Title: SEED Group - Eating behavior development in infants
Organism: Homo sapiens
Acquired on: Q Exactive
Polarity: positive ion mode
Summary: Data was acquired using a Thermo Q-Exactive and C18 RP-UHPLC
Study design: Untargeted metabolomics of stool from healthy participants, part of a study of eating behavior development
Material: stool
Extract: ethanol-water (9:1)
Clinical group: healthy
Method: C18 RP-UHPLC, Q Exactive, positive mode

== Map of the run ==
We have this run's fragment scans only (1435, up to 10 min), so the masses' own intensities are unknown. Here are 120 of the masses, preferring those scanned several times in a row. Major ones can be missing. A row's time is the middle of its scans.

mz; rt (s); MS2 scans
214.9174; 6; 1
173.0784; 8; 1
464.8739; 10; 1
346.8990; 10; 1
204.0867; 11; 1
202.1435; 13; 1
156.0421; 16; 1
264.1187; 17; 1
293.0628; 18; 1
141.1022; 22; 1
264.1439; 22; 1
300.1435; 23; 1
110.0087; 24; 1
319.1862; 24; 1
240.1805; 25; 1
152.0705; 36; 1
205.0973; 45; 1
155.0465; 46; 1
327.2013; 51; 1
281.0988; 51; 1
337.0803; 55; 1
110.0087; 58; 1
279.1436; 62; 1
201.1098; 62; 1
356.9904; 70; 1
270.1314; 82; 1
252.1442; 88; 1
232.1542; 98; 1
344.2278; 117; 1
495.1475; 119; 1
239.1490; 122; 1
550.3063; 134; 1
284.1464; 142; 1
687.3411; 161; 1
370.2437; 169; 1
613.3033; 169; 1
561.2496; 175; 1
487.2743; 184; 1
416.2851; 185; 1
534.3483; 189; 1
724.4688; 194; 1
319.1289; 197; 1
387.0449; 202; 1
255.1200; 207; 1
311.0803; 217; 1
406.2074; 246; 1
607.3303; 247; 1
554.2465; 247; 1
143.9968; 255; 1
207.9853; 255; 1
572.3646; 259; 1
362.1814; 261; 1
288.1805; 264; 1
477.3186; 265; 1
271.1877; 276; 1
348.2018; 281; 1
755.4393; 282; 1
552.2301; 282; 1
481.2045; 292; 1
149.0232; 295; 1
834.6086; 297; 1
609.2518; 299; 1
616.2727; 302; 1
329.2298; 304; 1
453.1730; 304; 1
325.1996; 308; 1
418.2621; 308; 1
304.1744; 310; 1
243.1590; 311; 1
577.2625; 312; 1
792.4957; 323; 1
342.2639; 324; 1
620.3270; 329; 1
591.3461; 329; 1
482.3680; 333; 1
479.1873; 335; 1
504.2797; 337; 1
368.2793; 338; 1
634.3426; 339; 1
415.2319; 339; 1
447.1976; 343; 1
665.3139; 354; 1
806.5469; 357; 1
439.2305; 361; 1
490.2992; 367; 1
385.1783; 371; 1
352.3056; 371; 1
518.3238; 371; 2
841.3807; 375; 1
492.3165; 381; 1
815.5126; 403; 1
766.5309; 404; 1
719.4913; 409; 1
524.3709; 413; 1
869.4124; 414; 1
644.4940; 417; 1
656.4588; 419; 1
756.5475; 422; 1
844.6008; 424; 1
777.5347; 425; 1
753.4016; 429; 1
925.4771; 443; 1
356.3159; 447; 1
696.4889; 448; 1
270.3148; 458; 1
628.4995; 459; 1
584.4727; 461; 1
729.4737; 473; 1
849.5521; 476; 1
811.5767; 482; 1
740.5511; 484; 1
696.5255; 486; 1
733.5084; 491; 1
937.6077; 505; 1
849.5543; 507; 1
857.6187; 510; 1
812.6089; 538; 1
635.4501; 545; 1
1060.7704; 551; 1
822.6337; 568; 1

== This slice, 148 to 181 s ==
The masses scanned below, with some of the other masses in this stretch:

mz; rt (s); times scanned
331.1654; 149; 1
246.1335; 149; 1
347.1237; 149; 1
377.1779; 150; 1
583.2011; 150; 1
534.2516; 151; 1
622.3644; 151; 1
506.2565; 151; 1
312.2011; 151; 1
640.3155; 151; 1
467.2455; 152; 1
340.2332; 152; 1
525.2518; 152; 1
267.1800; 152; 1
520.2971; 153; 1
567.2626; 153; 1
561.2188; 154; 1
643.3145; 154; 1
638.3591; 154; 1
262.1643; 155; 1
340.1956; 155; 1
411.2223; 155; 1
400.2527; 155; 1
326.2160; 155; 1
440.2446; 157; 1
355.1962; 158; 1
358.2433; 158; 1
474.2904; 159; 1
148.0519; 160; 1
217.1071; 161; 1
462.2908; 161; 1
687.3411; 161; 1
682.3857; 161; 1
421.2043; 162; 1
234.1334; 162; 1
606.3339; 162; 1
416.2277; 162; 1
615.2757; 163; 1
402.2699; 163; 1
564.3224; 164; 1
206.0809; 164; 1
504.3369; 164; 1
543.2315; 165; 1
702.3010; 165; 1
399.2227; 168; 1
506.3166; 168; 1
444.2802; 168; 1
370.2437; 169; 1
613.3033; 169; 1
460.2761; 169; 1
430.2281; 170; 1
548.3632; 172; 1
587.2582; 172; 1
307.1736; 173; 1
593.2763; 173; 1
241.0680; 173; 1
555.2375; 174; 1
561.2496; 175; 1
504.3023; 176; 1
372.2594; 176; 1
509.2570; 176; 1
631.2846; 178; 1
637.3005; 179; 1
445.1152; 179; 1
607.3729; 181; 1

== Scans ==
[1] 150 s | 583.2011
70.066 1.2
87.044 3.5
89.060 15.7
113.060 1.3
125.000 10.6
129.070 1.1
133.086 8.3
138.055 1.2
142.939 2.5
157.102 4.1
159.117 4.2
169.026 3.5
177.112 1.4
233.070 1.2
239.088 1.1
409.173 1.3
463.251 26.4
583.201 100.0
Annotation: Best ion formula, uncertain: C23H36KN4O11+. Another ion of the same compound would help confirm this.
Assigned peaks: 70.066: C4H8N+; 87.044: C4H7O2+; 89.060: C4H9O2+; 113.060: C6H9O2+; 125.000: C4H6KO2+; 129.070: C10H9+; 138.055: C7H8NO2+; 142.939: C2KO5+; 157.102: C12H13+; 159.117: C12H15+; 169.026: C6H10KO3+; 177.112: C8H17O4+; 239.088: C7H15N2O7+; 583.201: precursor

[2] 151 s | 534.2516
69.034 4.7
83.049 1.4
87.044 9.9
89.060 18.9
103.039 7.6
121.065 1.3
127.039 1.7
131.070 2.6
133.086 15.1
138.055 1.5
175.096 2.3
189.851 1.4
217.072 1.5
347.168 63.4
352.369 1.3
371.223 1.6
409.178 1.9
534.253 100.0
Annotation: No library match. Ranked ion formulas (unconfirmed): C28H40NO7S+, score 0.40. By mass alone: 103.039 C4H7O3+, 89.060 C4H9O2+, 87.044 C4H7O2+, 69.034 C4H5O+. Possible markers: 89.060 (polyethylene glycol unit).

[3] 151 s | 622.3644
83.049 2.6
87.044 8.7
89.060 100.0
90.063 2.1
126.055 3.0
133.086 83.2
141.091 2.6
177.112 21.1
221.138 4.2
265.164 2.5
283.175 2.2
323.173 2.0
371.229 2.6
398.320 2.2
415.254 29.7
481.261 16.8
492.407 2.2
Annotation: Ion C26H56NO15+, likely [M+NH4]+ of C26H52O15; structure open.
Assigned peaks: 87.044: C4H7O2+; 89.060: C4H9O2+; 177.112: C8H17O4+; 221.138: C10H21O5+; 415.254: C18H39O10+
Possible structures for C26H52O15 [M+NH4]+ (probability): CC1OC(OCCOCCOCCOCCOCCOCCOCCOCCOCCOCCO)C(O)C(O)C1O (in silico) (10%); OCCOCCOCCOCCOCCOCCOCCOCCOCCOCCOC1CC(O)C(O)C(CO)O1 (in silico) (3%); other (87%)

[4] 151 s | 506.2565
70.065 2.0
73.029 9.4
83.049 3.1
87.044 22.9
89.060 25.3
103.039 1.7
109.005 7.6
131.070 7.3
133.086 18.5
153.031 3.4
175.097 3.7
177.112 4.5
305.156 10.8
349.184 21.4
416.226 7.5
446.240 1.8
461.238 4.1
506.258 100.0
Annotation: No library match. Ranked ion formulas (unconfirmed): C21H41NNaO11+, score 0.14. By mass alone: 131.070 C6H11O3+, 103.039 C4H7O3+, 89.060 C4H9O2+, 87.044 C4H7O2+, 83.049 C5H7O+, 73.029 C3H5O2+, 70.065 C4H8N+. Possible markers: 89.060 (polyethylene glycol unit).

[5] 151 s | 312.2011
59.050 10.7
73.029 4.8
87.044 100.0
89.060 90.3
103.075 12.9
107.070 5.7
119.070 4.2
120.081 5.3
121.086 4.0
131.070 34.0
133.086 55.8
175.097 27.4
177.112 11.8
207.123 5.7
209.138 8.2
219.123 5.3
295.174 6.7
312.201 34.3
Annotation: Ion C13H30NO7+, likely [M+NH4]+ of C13H26O7; structure open.
Assigned peaks: 59.050: C3H7O+; 73.029: C3H5O2+; 87.044: C4H7O2+; 89.060: C4H9O2+; 103.075: C5H11O2+; 107.070: C4H11O3+; 119.070: C5H11O3+; 121.086: C5H13O3+; 131.070: C6H11O3+; 177.112: C8H17O4+; 207.123: C9H19O5+; 209.138: C9H21O5+; 219.123: C10H19O5+; 295.174: C13H27O7+ (loss of NH3); 312.201: precursor
Possible structures for C13H26O7 [M+NH4]+ (probability): COCCOCCOCCOCCOCCC(=O)OC (29%); OCCOCCOCCOCCOCCOCC1CO1 (4%); COCCOCCOCCOCCOCCOCC=O (4%); other (63%)

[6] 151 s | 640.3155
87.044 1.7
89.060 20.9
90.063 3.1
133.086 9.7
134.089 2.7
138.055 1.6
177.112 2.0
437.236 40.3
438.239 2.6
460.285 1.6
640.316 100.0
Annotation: Ion C26H51NNaO15+, likely [M+Na]+ of C26H51NO15; structure open. Another ion of the same compound would help confirm this.
Assigned peaks: 87.044: C4H7O2+; 89.060: C4H9O2+; 177.112: C8H17O4+; 437.236: C18H38NaO10+; 640.316: precursor

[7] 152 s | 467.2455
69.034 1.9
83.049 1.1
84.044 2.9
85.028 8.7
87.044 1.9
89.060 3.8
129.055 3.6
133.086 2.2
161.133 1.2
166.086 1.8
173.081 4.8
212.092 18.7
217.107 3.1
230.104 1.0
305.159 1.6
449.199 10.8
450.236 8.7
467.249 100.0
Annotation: Composition C19H40NaO11+; not identified further. Another ion of the same compound would help confirm this.

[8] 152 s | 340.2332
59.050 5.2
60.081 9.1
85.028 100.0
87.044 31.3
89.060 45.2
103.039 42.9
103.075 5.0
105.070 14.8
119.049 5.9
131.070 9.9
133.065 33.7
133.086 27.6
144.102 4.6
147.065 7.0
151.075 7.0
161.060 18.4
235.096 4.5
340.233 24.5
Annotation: Best ion formula, uncertain: C15H34NO7+. Another ion of the same compound would help confirm this.
Assigned peaks: 59.050: C3H7O+; 60.081: C3H10N+; 85.028: C4H5O2+; 87.044: C4H7O2+; 89.060: C4H9O2+; 103.039: C4H7O3+; 103.075: C5H11O2+; 105.070: C8H9+; 119.049: C8H7O+; 131.070: C6H11O3+; 133.065: C9H9O+; 144.102: C7H14NO2+; 147.065: C6H11O4+; 151.075: C9H11O2+; 161.060: C10H9O2+; 340.233: precursor

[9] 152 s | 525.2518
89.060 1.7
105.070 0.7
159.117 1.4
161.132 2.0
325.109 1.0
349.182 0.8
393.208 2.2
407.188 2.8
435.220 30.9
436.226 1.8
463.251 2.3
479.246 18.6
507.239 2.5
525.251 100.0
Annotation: Ion C21H42NaO13+, likely [M+Na]+ of C21H42O13; structure open. Another ion of the same compound would help confirm this.
Assigned peaks: 89.060: C4H9O2+; 159.117: C12H15+; 161.132: C12H17+; 393.208: C16H34NaO9+; 407.188: C16H32NaO10+; 435.220: C18H36NaO10+ (loss of C3H6O3); 463.251: C20H40NaO10+ (loss of CH2O3); 479.246: C20H40NaO11+ (loss of CH2O2); 525.251: precursor

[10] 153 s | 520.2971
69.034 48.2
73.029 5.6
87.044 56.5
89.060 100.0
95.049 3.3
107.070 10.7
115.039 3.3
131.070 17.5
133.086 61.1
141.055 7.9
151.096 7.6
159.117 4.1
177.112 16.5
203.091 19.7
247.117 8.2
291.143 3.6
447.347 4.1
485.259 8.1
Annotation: Elutes with scan 9, and together they fit one molecule, C21H42O13, as [M+Na]+ there and [M+NH4]+ here. So this ion is probably C21H46NO13+.
Assigned peaks: 69.034: C4H5O+; 73.029: C3H5O2+; 87.044: C4H7O2+; 89.060: C4H9O2+; 107.070: C4H11O3+; 131.070: C6H11O3+; 141.055: C7H9O3+; 151.096: C6H15O4+; 159.117: C12H15+; 177.112: C8H17O4+; 203.091: C9H15O5+; 247.117: C11H19O6+; 485.259: C21H41O12+ (loss of H2O + NH3)

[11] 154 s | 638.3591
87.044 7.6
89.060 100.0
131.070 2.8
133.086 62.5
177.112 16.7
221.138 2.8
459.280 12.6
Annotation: Ion C26H56NO16+, likely [M+NH4]+ of C26H52O16; structure open.
Assigned peaks: 87.044: C4H7O2+; 89.060: C4H9O2+; 177.112: C8H17O4+; 459.280: C20H43O11+
Possible structures for C26H52O16 [M+NH4]+ (probability): OCCOCCOCCOCCOCCOCCOCCOCCOCCOCCOC1OC(CO)C(O)C(O)C1O (in silico) (18%); OCCOCCOCCOCCOCCOCCOCCOCCOCCOCCOCC1OC(O)C(O)C(O)C1O (4%); other (78%)

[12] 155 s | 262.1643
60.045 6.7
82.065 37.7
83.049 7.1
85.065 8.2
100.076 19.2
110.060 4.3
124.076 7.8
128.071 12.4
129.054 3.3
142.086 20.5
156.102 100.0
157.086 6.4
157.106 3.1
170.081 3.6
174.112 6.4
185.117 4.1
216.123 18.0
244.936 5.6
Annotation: Composition C12H24NO5+; not identified further. Likely class: Carboxylic acids and derivatives.
Assigned peaks: 60.045: C2H6NO+; 82.065: C5H8N+; 83.049: C5H7O+; 85.065: C5H9O+; 100.076: C5H10NO+; 110.060: C6H8NO+; 124.076: C7H10NO+; 128.071: C6H10NO2+; 142.086: C7H12NO2+; 156.102: C8H14NO2+; 157.086: C8H13O3+; 174.112: C8H16NO3+ (loss of C4H8O2); 185.117: C10H17O3+ (loss of C2H7NO2); 216.123: C10H18NO4+ (loss of C2H6O)

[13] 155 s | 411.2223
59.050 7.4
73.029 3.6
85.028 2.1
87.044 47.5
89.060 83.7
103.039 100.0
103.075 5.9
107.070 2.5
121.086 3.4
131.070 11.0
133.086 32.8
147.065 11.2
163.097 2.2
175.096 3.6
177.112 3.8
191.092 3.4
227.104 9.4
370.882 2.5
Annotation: Ion C18H35O10+, likely [M+H]+ of C18H34O10; structure open.
Assigned peaks: 59.050: C3H7O+; 87.044: C4H7O2+; 89.060: C4H9O2+; 103.039: C4H7O3+; 103.075: C5H11O2+; 131.070: C6H11O3+; 147.065: C6H11O4+
Possible structures for C18H34O10 [M+H]+ (probability): O=C1COCCOCCOCCOCCOCCOCCOCCOCCO1 (in silico) (15%); other (85%)

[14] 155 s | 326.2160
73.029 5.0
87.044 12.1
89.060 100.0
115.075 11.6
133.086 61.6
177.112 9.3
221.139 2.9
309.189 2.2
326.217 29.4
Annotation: Ion C14H32NO7+, likely [M+NH4]+ of C14H28O7; structure open.
Assigned peaks: 73.029: C3H5O2+; 87.044: C4H7O2+; 89.060: C4H9O2+; 115.075: C6H11O2+; 177.112: C8H17O4+; 326.217: precursor
Possible structures (probability): 21-Crown-7, C1COCCOCCOCCOCCOCCOCCO1 as [M+NH4]+ (45%); C=COCCOCCOCCOCCOCCOCCO as [M+NH4]+ (12%); 2-methyl-1,3,6,9,12,15,18-heptaoxacycloicosane, CC1OCCOCCOCCOCCOCCOCCO1 as [M+NH4]+ (7%); NCCOCCOCCOCCOCCOCCOCCO as [M+H]+ (3%); other (33%)

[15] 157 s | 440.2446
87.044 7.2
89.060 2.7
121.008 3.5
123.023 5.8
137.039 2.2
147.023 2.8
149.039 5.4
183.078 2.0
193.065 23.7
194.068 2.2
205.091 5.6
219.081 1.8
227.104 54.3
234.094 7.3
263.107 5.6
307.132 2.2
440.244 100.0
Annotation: Best ion formula, uncertain: C17H39NNaO10+. Another ion of the same compound would help confirm this.
Assigned peaks: 87.044: C4H7O2+; 89.060: C4H9O2+; 440.244: precursor

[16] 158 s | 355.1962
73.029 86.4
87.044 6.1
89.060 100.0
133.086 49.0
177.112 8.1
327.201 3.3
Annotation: Ion C15H31O9+, likely [M+H]+ of C15H30O9; structure open.
Assigned peaks: 73.029: C3H5O2+; 87.044: C4H7O2+; 89.060: C4H9O2+; 177.112: C8H17O4+
Possible structures for C15H30O9 [M+H]+ (probability): O=COCCOCCOCCOCCOCCOCCOCCO (in silico) (22%); other (78%)

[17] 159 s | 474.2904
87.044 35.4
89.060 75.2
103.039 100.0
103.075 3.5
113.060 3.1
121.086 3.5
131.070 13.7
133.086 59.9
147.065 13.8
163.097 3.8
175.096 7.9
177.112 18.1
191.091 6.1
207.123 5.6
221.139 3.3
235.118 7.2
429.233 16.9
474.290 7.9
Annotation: Ion C20H44NO11+, likely [M+NH4]+ of C20H40O11; structure open.
Assigned peaks: 87.044: C4H7O2+; 89.060: C4H9O2+; 103.039: C4H7O3+; 131.070: C6H11O3+; 147.065: C6H11O4+; 175.096: C8H15O4+; 177.112: C8H17O4+; 191.091: C8H15O5+; 207.123: C9H19O5+; 235.118: C10H19O6+; 429.233: C18H37O11+ (loss of C2H7N); 474.290: precursor
Possible structures for C20H40O11 [M+NH4]+ (probability): CCOC(=O)COCCOCCOCCOCCOCCOCCOCCOCCO (in silico) (19%); other (81%)

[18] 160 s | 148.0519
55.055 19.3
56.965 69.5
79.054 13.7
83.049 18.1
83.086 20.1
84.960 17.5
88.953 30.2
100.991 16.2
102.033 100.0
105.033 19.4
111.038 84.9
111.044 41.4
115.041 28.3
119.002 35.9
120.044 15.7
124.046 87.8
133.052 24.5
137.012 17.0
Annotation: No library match. No confident formula. By mass alone: 83.086 C6H11+, 83.049 C5H7O+, 79.054 C6H7+, 55.055 C4H7+.

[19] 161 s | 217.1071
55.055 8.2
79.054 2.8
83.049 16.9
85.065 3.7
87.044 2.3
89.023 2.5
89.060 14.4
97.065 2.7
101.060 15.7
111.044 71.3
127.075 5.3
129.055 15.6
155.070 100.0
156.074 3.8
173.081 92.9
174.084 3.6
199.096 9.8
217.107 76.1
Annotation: Composition C10H17O5+; not identified further.
Assigned peaks: 55.055: C4H7+; 83.049: C5H7O+; 89.060: C4H9O2+; 101.060: C5H9O2+; 111.044: C6H7O2+; 127.075: C7H11O2+ (loss of C3H6O3); 129.055: C6H9O3+ (loss of C4H8O2); 155.070: C8H11O3+ (loss of C2H6O2); 173.081: C8H13O4+ (loss of C2H4O); 199.096: C10H15O4+ (loss of H2O); 217.107: precursor

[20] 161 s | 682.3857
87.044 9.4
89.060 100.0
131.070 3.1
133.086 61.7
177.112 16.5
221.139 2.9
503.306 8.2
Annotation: Ion C28H60NO17+, likely [M+NH4]+ of C28H56O17; structure open.
Assigned peaks: 87.044: C4H7O2+; 89.060: C4H9O2+; 177.112: C8H17O4+; 503.306: C22H47O12+
Possible structures for C28H56O17 [M+NH4]+ (probability): OCCOCCOCCOCCOCCOCCOCCOCCOCCOCCOCCOC1OC(CO)C(O)C(O)C1O (in silico) (16%); other (84%)

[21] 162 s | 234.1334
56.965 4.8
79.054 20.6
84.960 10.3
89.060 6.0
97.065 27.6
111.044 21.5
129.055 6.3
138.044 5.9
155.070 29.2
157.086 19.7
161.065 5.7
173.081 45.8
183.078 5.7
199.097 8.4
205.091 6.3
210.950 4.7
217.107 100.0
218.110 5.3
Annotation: Composition C10H20NO5+; not identified further. This scan alone may not settle the call.
Assigned peaks: 79.054: C6H7+; 89.060: C4H9O2+; 97.065: C6H9O+; 111.044: C6H7O2+; 129.055: C6H9O3+; 155.070: C8H11O3+; 157.086: C8H13O3+ (loss of C2H7NO2); 173.081: C8H13O4+ (loss of C2H7NO); 199.097: C10H15O4+ (loss of H2O + NH3); 217.107: C10H17O5+ (loss of NH3)

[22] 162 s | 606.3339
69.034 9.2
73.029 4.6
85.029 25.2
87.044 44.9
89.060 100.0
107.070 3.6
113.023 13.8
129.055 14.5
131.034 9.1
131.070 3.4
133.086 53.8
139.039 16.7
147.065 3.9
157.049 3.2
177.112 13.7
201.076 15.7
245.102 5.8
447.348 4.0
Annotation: Best ion formula, uncertain: C25H52NO15+.
Assigned peaks: 69.034: C4H5O+; 73.029: C3H5O2+; 85.029: C4H5O2+; 87.044: C4H7O2+; 89.060: C4H9O2+; 113.023: C5H5O3+; 129.055: C6H9O3+; 131.034: C5H7O4+; 139.039: C7H7O3+; 177.112: C8H17O4+; 201.076: C9H13O5+; 245.102: C11H17O6+

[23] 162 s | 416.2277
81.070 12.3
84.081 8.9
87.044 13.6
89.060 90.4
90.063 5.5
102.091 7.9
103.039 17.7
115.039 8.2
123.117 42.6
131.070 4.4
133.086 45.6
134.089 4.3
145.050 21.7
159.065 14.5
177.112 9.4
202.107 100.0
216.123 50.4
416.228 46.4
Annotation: Ion C20H34NO8+, likely [M+H]+ of C20H33NO8; structure open.
Assigned peaks: 81.070: C6H9+; 84.081: C5H10N+; 87.044: C4H7O2+; 89.060: C4H9O2+; 102.091: C5H12NO+; 103.039: C4H7O3+; 115.039: C5H7O3+; 123.117: C9H15+; 131.070: C6H11O3+; 145.050: C6H9O4+; 159.065: C7H11O4+; 177.112: C8H17O4+; 202.107: C9H16NO4+; 216.123: C10H18NO4+; 416.228: precursor

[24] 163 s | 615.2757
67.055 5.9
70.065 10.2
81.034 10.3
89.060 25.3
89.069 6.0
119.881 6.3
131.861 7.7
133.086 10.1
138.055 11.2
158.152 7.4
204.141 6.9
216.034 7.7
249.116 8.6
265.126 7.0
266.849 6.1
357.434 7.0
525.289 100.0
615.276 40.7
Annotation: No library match. No confident formula. By mass alone: 138.055 C7H8NO2+, 89.060 C4H9O2+, 81.034 C5H5O+, 70.065 C4H8N+, 67.055 C5H7+. Possible markers: 89.060 (polyethylene glycol unit).

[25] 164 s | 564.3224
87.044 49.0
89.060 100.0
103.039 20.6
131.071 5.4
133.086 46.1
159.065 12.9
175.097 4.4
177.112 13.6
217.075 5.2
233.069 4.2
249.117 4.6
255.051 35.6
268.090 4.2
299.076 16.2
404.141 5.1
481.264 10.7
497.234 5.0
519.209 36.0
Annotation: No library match. No confident formula. By mass alone: 131.071 C6H11O3+, 103.039 C4H7O3+, 89.060 C4H9O2+, 87.044 C4H7O2+. Possible markers: 89.060 (polyethylene glycol unit).

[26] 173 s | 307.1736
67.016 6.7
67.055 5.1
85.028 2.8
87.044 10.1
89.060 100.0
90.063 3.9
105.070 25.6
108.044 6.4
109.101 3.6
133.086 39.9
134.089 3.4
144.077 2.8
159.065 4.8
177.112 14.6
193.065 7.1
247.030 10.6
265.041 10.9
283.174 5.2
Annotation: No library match. Ranked ion formulas (unconfirmed): C14H27O7+, score 0.08. By mass alone: 108.044 C6H6NO+, 105.070 C8H9+, 89.060 C4H9O2+, 87.044 C4H7O2+, 67.055 C5H7+. Possible markers: 89.060 (polyethylene glycol unit).

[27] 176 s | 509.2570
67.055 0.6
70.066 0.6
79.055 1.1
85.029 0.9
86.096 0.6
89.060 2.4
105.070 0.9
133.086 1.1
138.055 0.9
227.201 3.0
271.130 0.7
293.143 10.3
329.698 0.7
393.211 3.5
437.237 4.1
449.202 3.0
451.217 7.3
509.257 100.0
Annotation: Best ion formula, uncertain: C21H42NaO12+. Another ion of the same compound would help confirm this.

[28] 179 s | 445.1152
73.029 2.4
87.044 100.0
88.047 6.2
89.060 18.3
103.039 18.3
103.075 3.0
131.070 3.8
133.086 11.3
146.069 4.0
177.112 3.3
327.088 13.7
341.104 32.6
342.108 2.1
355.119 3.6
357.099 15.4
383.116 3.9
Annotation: Ion C18H22N4NaO6S+, likely [M+Na]+ of C18H22N4O6S; structure open. Another ion of the same compound would help confirm this.
Assigned peaks: 87.044: C4H7O2+; 89.060: C4H9O2+; 103.039: C4H7O3+; 146.069: C6H9N3Na+; 357.099: C15H18N4NaO3S+ (loss of C3H4O3)

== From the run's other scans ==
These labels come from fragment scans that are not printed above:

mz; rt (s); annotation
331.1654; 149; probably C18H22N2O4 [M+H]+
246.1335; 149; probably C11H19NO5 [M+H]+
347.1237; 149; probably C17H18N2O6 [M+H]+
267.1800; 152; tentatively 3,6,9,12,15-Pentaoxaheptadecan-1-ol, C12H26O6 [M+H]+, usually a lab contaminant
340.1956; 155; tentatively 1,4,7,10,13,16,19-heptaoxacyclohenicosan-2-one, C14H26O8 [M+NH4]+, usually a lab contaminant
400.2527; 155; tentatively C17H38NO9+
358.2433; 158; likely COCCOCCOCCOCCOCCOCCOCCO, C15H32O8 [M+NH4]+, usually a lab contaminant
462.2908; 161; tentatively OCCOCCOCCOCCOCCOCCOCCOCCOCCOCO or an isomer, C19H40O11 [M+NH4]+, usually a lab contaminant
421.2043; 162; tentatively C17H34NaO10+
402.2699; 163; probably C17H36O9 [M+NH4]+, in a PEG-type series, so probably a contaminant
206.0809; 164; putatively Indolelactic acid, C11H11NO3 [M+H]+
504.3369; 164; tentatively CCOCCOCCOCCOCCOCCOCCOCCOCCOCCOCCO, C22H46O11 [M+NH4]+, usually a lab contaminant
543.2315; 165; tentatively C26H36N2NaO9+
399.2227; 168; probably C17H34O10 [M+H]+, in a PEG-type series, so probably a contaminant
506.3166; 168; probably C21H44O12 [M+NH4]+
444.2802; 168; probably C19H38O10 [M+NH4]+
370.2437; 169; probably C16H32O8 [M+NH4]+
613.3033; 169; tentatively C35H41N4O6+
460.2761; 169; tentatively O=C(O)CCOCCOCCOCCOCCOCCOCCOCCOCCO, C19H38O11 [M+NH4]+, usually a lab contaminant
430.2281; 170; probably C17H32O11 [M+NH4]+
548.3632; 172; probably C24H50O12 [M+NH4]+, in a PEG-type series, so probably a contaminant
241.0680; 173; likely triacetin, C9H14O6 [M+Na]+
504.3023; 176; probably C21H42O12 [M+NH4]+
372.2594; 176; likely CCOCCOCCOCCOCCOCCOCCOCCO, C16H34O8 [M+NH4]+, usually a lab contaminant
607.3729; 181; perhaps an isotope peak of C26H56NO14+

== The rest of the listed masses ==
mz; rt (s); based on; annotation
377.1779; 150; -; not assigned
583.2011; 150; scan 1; tentatively C23H36KN4O11+
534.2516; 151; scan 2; not assigned
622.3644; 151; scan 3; probably C26H52O15 [M+NH4]+
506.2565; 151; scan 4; not assigned
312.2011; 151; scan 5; probably C13H26O7 [M+NH4]+
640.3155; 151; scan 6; probably C26H51NO15 [M+Na]+
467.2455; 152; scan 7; probably C19H40NaO11+
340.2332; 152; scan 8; tentatively C15H34NO7+
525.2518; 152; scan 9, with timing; probably [M+Na]+ of the molecule that gives 520.2971 (C21H42O13)
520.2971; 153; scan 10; probably C21H42O13 [M+NH4]+
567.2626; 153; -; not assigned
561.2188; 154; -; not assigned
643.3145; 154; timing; probably [M+Na]+ of the molecule that gives 638.3591 (C26H52O16), in a PEG-type series, so probably a contaminant
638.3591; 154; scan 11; probably C26H52O16 [M+NH4]+, in a PEG-type series, so probably a contaminant
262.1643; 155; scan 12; C12H24NO5+
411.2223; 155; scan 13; probably C18H34O10 [M+H]+
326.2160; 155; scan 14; probably C14H28O7 [M+NH4]+
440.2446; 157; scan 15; tentatively C17H39NNaO10+
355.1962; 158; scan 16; probably C15H30O9 [M+H]+, in a PEG-type series, so probably a contaminant
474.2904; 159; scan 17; probably C20H40O11 [M+NH4]+
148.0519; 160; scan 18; not assigned
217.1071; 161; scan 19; C10H17O5+
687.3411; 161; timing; probably [M+Na]+ of the molecule that gives 682.3857 (C28H56O17), in a PEG-type series, so probably a contaminant
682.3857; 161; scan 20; probably C28H56O17 [M+NH4]+, in a PEG-type series, so probably a contaminant
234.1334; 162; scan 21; probably C10H20NO5+
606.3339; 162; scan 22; tentatively C25H52NO15+
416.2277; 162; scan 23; probably C20H33NO8 [M+H]+
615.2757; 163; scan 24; not assigned
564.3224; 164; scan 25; not assigned
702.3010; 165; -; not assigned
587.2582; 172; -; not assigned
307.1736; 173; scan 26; not assigned
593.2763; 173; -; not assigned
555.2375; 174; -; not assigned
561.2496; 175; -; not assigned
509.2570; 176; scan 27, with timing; probably [M+Na]+ of the molecule that gives 504.3023 (C21H42O12)
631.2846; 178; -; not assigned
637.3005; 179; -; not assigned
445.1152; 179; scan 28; probably C18H22N4O6S [M+Na]+

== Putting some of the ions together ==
- At 153 s, 2 masses probably come from one molecule, C21H42O13: 520.2971 [M+NH4]+ and 525.2518 [M+Na]+.
- At 154 s, 2 masses probably come from one molecule, C26H52O16, in a PEG-type series, so probably a contaminant: 638.3591 [M+NH4]+ and 643.3145 [M+Na]+.
- At 161 s, 2 masses probably come from one molecule, C28H56O17, in a PEG-type series, so probably a contaminant: 682.3857 [M+NH4]+ and 687.3411 [M+Na]+.
- At 176 s, 2 masses probably come from one molecule, C21H42O12: 504.3023 [M+NH4]+ and 509.2570 [M+Na]+.